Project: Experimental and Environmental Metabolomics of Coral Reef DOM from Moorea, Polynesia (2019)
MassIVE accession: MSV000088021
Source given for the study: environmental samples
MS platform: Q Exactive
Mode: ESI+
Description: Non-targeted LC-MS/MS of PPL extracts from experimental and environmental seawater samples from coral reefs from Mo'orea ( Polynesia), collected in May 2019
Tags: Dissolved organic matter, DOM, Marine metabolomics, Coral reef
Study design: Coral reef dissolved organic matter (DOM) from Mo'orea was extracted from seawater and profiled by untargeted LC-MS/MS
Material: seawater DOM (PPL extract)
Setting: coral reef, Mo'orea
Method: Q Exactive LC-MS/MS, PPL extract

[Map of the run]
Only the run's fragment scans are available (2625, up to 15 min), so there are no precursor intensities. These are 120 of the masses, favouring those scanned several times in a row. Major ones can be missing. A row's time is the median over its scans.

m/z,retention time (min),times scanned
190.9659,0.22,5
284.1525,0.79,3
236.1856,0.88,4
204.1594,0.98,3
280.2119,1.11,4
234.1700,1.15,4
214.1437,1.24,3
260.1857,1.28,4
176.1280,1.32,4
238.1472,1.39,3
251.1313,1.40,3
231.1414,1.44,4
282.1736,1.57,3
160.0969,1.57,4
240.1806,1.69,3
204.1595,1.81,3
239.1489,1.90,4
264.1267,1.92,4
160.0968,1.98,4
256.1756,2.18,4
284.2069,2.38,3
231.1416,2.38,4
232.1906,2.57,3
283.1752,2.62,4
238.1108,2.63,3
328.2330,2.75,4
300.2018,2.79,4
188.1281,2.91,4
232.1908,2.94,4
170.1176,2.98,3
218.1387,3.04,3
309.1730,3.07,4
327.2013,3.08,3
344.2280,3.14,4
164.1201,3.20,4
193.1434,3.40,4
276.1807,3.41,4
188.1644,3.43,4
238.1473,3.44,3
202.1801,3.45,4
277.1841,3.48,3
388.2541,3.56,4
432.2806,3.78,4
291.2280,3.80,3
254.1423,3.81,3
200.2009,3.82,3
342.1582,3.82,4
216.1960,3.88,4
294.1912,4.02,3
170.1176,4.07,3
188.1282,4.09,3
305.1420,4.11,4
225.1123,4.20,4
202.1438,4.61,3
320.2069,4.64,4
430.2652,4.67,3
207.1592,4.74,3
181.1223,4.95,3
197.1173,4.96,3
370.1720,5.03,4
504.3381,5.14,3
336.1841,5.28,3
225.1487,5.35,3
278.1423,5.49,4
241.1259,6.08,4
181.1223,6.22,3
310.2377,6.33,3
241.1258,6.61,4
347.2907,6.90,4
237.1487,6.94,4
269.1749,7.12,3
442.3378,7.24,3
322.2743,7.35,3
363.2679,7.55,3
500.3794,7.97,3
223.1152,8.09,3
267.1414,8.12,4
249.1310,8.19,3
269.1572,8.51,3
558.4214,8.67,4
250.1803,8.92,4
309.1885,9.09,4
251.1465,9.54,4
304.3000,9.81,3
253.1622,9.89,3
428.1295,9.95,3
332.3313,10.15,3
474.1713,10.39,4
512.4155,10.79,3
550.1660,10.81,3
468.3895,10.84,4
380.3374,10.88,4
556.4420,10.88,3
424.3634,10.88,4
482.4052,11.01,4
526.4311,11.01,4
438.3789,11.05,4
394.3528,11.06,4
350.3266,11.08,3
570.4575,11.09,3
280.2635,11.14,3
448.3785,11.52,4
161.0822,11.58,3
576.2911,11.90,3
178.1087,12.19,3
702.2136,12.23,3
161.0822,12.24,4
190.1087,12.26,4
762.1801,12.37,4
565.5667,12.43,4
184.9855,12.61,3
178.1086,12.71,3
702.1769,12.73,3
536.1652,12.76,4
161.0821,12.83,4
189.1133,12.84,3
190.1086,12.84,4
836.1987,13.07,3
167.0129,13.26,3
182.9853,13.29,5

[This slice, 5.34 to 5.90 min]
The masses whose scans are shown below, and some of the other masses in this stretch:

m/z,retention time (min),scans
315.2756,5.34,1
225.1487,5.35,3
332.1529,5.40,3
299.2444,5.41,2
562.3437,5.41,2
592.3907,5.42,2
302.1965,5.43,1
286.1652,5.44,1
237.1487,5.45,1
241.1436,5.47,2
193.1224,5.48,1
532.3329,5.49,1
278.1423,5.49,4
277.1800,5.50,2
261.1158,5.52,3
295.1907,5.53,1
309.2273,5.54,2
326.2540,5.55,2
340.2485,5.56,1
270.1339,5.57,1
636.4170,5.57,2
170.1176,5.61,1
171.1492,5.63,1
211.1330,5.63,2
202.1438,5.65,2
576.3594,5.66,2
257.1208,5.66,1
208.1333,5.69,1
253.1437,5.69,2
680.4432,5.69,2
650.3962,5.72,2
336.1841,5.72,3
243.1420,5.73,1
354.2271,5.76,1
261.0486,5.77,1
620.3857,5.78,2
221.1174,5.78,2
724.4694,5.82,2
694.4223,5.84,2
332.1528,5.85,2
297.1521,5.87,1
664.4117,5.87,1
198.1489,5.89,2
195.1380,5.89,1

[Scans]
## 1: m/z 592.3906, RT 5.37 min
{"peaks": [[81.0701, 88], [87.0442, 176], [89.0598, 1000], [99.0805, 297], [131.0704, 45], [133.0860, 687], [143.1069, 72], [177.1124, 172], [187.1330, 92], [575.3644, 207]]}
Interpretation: C26H58NO13+; most likely C26H54O13 as [M+NH4]+. No structure assigned. Estimated probability 0.99. Likely class: Organooxygen compounds.

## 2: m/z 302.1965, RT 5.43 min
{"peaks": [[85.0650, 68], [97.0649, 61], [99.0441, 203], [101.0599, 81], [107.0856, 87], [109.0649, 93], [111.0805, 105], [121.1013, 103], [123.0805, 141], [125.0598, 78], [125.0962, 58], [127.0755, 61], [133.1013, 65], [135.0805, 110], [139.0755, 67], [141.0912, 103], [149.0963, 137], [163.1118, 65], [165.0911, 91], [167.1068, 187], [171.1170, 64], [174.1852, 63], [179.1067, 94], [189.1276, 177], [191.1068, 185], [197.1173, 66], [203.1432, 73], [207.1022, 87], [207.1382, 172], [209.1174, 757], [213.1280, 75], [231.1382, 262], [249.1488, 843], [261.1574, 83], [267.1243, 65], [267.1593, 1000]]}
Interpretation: The ion is C15H28NO5+. Estimated probability 1.00.

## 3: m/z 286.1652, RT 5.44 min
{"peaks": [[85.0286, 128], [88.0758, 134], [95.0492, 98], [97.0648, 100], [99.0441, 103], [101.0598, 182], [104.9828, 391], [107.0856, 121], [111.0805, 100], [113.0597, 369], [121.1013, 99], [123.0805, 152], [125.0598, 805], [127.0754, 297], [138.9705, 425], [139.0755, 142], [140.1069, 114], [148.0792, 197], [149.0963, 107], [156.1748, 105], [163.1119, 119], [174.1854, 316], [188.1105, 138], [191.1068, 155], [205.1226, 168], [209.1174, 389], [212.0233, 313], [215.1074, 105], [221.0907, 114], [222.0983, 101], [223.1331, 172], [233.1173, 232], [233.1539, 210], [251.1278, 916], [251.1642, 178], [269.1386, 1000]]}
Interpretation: C14H24NO5+; most likely C14H20O5 as [M+NH4]+. No structure assigned. Estimated probability 0.92.
Structure candidates for C14H20O5 [M+NH4]+, most likely first:
  47% CC1(C2CCC(C3(C)CCC(=O)O3)O2)CCC(=O)O1
  53% not listed

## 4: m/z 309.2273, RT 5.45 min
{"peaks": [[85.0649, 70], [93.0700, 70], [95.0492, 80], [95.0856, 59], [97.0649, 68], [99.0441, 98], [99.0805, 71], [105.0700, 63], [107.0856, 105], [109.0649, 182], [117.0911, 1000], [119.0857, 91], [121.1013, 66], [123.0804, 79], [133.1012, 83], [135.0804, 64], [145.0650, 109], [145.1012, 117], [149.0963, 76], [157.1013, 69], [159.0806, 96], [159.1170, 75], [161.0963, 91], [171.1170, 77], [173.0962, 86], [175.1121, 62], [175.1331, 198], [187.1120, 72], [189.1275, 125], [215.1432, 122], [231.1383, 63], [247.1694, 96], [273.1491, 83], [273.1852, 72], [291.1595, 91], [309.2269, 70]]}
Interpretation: C15H33O6+; most likely C15H32O6 as [M+H]+. No structure assigned. Estimated probability 0.95.

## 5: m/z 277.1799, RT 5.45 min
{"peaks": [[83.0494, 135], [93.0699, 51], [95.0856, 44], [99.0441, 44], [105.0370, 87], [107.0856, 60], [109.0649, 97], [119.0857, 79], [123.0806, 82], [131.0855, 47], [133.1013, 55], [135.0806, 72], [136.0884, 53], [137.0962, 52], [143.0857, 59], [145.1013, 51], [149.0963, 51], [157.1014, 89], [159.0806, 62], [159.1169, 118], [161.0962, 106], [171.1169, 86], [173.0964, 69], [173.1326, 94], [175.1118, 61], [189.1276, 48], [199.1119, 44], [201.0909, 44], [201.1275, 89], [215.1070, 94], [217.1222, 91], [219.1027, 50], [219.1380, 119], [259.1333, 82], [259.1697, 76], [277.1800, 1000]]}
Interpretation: The ion is C17H25O3+. Estimated probability 1.00.

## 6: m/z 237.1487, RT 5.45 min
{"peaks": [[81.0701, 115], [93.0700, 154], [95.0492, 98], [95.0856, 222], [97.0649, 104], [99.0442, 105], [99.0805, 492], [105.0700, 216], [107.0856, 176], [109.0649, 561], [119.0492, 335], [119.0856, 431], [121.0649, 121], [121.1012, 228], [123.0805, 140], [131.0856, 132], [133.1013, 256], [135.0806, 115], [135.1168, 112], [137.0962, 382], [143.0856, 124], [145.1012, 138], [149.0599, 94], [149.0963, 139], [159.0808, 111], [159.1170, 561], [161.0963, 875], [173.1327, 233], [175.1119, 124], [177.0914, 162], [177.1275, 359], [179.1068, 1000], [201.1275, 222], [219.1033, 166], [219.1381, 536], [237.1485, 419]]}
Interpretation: C14H21O3+; most likely C14H20O3 as [M+H]+. No structure assigned. Estimated probability 0.84.
Structure candidates for C14H20O3 [M+H]+, most likely first:
  39% CC(=O)C=C(C)C12OOC(C=C1C)CC2(C)C
  7% CC(=O)C=C(C)C12OC1(C)C1OC1CC2(C)C
  5% CC(=O)C=CC12OC1(C)C1(CCC2(C)C)CO1
  49% not listed

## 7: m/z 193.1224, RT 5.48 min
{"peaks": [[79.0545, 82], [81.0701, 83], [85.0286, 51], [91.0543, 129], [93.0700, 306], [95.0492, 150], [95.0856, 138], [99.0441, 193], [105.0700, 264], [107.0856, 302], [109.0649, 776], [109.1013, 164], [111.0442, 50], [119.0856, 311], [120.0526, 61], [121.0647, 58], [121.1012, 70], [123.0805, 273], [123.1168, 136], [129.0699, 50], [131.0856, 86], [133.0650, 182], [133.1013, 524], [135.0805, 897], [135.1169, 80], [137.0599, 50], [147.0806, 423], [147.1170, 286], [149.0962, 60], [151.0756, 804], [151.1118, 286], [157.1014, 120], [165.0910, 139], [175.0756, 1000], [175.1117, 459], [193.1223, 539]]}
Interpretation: The ion is C12H17O2+. Estimated probability 1.00.

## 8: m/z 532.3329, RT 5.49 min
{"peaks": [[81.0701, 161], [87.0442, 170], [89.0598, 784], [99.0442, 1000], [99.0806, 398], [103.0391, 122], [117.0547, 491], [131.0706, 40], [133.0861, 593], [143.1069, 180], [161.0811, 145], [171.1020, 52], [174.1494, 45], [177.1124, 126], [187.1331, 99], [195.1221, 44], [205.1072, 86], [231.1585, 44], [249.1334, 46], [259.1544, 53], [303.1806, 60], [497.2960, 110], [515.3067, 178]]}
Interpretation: C23H50NO12+; most likely C23H46O12 as [M+NH4]+. No structure assigned. Estimated probability 0.99.

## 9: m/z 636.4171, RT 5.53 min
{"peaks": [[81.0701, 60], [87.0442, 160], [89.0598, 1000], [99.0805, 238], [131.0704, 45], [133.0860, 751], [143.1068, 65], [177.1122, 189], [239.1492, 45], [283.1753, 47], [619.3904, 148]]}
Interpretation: C28H62NO14+; most likely C28H58O14 as [M+NH4]+. No structure assigned. Estimated probability 0.99.

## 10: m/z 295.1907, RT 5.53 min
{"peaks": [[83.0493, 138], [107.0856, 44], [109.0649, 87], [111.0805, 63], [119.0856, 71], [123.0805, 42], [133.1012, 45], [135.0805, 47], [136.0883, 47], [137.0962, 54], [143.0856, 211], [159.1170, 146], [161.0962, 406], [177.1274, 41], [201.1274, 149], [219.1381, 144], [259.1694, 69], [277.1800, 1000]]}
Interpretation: C17H27O4+; most likely C17H26O4 as [M+H]+. No structure assigned. Estimated probability 0.93.

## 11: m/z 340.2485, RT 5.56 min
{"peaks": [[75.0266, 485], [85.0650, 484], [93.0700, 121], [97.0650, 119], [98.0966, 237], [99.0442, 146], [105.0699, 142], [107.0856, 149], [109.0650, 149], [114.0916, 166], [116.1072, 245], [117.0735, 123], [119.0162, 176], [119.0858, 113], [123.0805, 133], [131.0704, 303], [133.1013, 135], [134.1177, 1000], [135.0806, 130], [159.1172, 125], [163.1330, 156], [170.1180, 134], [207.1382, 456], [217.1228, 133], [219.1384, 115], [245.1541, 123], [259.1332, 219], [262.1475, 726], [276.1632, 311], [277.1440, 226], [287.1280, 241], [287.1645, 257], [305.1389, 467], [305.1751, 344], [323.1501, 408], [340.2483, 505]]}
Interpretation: Ion formula probably C19H34NO4+. Estimated probability 0.85.

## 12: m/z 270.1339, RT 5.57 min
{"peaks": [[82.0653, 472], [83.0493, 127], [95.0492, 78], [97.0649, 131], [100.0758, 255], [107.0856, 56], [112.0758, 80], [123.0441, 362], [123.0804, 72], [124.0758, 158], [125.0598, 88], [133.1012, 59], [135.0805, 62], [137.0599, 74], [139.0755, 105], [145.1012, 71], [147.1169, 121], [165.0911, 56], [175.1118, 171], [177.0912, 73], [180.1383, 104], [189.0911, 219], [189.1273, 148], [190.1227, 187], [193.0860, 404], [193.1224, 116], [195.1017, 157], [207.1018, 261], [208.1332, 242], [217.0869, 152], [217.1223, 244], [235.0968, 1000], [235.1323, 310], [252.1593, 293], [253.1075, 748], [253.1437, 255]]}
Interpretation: The ion is C13H20NO5+. Estimated probability 1.00.

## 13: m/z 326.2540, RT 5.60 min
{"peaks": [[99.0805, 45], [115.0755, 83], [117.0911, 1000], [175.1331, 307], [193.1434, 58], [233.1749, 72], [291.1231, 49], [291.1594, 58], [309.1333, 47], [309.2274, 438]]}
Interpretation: Appears at about the same time as scan 4, and together they fit one molecule, C15H32O6, as [M+H]+ there and [M+NH4]+ here. Tentatively PPG (5), CC(O)COC(C)COC(C)COC(C)COC(C)CO or a related isomer (C15H32O6, [M+NH4]+). Estimated probability 0.55. Likely class: Organooxygen compounds.
Structure candidates for C15H32O6 [M+NH4]+, most likely first:
  32% PPG (5), CC(O)COC(C)COC(C)COC(C)COC(C)CO
  22% OCCCOCCCOCCCOCCCOCCCO
  6% CC(O)COCC(C)OCC(C)OCC(C)OCC(C)O (in silico)
  4% CC(O)COC(C)COCC(C)OCC(C)OCC(C)O
  3% CC(O)COCC(C)OC(C)COCC(C)OC(C)CO
  33% not listed

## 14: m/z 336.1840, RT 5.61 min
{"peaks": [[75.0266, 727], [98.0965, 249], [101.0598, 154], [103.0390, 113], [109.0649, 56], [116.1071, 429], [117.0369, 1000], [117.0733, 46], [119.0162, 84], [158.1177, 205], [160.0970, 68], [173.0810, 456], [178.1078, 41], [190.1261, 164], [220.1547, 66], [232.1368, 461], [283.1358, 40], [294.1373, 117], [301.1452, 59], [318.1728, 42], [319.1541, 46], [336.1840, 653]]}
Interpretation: Ion formula probably C15H30NO5S+. Estimated probability 0.88.

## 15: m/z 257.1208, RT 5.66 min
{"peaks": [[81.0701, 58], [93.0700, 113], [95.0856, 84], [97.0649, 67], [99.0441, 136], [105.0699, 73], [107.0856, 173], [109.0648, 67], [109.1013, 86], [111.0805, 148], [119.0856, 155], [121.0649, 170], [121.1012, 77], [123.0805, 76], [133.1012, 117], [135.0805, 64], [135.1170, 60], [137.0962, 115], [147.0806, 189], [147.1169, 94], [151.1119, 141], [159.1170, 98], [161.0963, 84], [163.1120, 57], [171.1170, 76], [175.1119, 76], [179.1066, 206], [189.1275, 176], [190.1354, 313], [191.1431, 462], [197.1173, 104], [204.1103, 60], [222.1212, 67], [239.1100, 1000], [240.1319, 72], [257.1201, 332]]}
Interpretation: C13H21O3S+; most likely C13H20O3S as [M+H]+. No structure assigned. Estimated probability 0.84.

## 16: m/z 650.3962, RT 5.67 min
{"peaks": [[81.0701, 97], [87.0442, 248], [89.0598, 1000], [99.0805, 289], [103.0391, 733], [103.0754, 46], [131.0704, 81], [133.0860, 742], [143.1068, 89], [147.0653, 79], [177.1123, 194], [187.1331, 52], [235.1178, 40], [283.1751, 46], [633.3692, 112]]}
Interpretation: C28H60NO15+; most likely C28H56O15 as [M+NH4]+. No structure assigned. Estimated probability 0.96.

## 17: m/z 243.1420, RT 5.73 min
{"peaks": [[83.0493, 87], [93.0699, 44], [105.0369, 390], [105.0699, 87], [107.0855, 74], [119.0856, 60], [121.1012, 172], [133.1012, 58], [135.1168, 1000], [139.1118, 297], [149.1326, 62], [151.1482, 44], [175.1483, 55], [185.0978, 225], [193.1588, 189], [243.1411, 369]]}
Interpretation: Formula candidates: C13H23O2S+ 0.57. Small ions: 139.1118 C9H15O+, 135.1168 C10H15+, 121.1012 C9H13+, 107.0855 C8H11+, 83.0493 C5H7O+.

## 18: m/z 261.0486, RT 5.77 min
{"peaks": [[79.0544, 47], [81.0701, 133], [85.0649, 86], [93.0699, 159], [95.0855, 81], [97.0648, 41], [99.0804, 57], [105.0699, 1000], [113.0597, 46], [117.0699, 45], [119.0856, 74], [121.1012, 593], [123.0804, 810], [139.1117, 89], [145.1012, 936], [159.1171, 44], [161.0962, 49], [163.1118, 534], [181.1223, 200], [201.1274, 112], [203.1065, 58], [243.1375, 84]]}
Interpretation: Formula candidates: C11H18BrO2+ 0.20. Small ions: 81.0701 C6H9+.

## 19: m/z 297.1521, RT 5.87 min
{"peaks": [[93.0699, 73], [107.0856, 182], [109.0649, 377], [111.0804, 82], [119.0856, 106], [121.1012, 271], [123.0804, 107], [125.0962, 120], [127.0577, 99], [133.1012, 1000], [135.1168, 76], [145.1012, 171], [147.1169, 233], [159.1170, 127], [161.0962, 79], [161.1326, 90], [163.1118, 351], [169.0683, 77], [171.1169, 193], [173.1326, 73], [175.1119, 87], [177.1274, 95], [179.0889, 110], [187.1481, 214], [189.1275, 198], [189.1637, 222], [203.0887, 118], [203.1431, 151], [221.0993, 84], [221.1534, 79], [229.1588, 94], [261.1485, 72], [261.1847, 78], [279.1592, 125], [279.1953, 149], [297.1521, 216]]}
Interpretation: Formula candidates: C16H25O3S+ 0.73. Small ions: 163.1118 C11H15O+, 147.1169 C11H15+, 133.1012 C10H13+, 121.1012 C9H13+, 109.0649 C7H9O+.

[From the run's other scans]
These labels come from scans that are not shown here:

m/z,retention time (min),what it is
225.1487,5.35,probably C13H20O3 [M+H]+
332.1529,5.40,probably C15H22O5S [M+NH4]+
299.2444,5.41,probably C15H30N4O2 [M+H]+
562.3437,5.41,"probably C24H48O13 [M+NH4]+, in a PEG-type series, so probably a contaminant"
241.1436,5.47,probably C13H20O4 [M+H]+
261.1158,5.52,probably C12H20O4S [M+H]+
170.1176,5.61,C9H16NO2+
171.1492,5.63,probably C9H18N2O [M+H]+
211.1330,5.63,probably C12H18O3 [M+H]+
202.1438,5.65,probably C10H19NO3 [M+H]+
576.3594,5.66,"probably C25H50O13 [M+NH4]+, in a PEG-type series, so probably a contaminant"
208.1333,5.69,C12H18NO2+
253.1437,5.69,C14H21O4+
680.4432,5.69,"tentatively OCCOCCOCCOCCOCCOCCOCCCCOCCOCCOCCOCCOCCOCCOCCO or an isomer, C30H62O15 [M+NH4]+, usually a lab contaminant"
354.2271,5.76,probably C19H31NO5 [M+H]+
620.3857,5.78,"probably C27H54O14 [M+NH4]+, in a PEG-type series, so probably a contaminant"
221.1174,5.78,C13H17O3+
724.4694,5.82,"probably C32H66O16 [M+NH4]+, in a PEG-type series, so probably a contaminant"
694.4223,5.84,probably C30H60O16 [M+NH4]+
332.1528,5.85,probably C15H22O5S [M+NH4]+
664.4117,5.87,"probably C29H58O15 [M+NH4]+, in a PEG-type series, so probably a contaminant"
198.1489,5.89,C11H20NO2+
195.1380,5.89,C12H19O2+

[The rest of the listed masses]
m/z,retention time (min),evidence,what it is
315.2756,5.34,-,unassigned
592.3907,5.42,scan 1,"probably C26H54O13 [M+NH4]+, in a PEG-type series, so probably a contaminant"
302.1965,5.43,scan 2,C15H28NO5+
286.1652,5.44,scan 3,probably C14H20O5 [M+NH4]+
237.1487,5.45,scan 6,probably C14H20O3 [M+H]+
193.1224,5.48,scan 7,C12H17O2+
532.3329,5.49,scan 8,"probably C23H46O12 [M+NH4]+, in a PEG-type series, so probably a contaminant"
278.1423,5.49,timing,probably [M+NH4]+ of the molecule that gives 261.1158 (C12H20O4S)
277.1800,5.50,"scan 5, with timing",probably [M+H-H2O]+ of the molecule that gives 295.1907 (C17H26O4)
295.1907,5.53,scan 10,probably C17H26O4 [M+H]+
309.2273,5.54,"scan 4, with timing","probably [M+H]+ of the molecule that gives 326.2540 (tentatively PPG (5) or an isomer), usually a lab contaminant"
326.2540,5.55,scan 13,"tentatively PPG (5) or an isomer, C15H32O6 [M+NH4]+, usually a lab contaminant"
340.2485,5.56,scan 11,tentatively C19H34NO4+
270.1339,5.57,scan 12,C13H20NO5+
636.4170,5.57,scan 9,"probably C28H58O14 [M+NH4]+, in a PEG-type series, so probably a contaminant"
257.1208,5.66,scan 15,probably C13H20O3S [M+H]+
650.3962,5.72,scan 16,probably C28H56O15 [M+NH4]+
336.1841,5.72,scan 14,tentatively C15H30NO5S+
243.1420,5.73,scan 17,unassigned
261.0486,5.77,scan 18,unassigned
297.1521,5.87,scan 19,unassigned

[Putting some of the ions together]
- At 5.52 min, 2 masses probably come from one molecule, C12H20O4S: 261.1158 [M+H]+ and 278.1423 [M+NH4]+.
- At 5.53 min, 2 masses probably come from one molecule, C17H26O4: 295.1907 [M+H]+ and 277.1800 [M+H-H2O]+.
- At 5.55 min, 2 masses probably come from one molecule, tentatively PPG (5) or an isomer (C15H32O6), usually a lab contaminant: 326.2540 [M+NH4]+ and 309.2273 [M+H]+.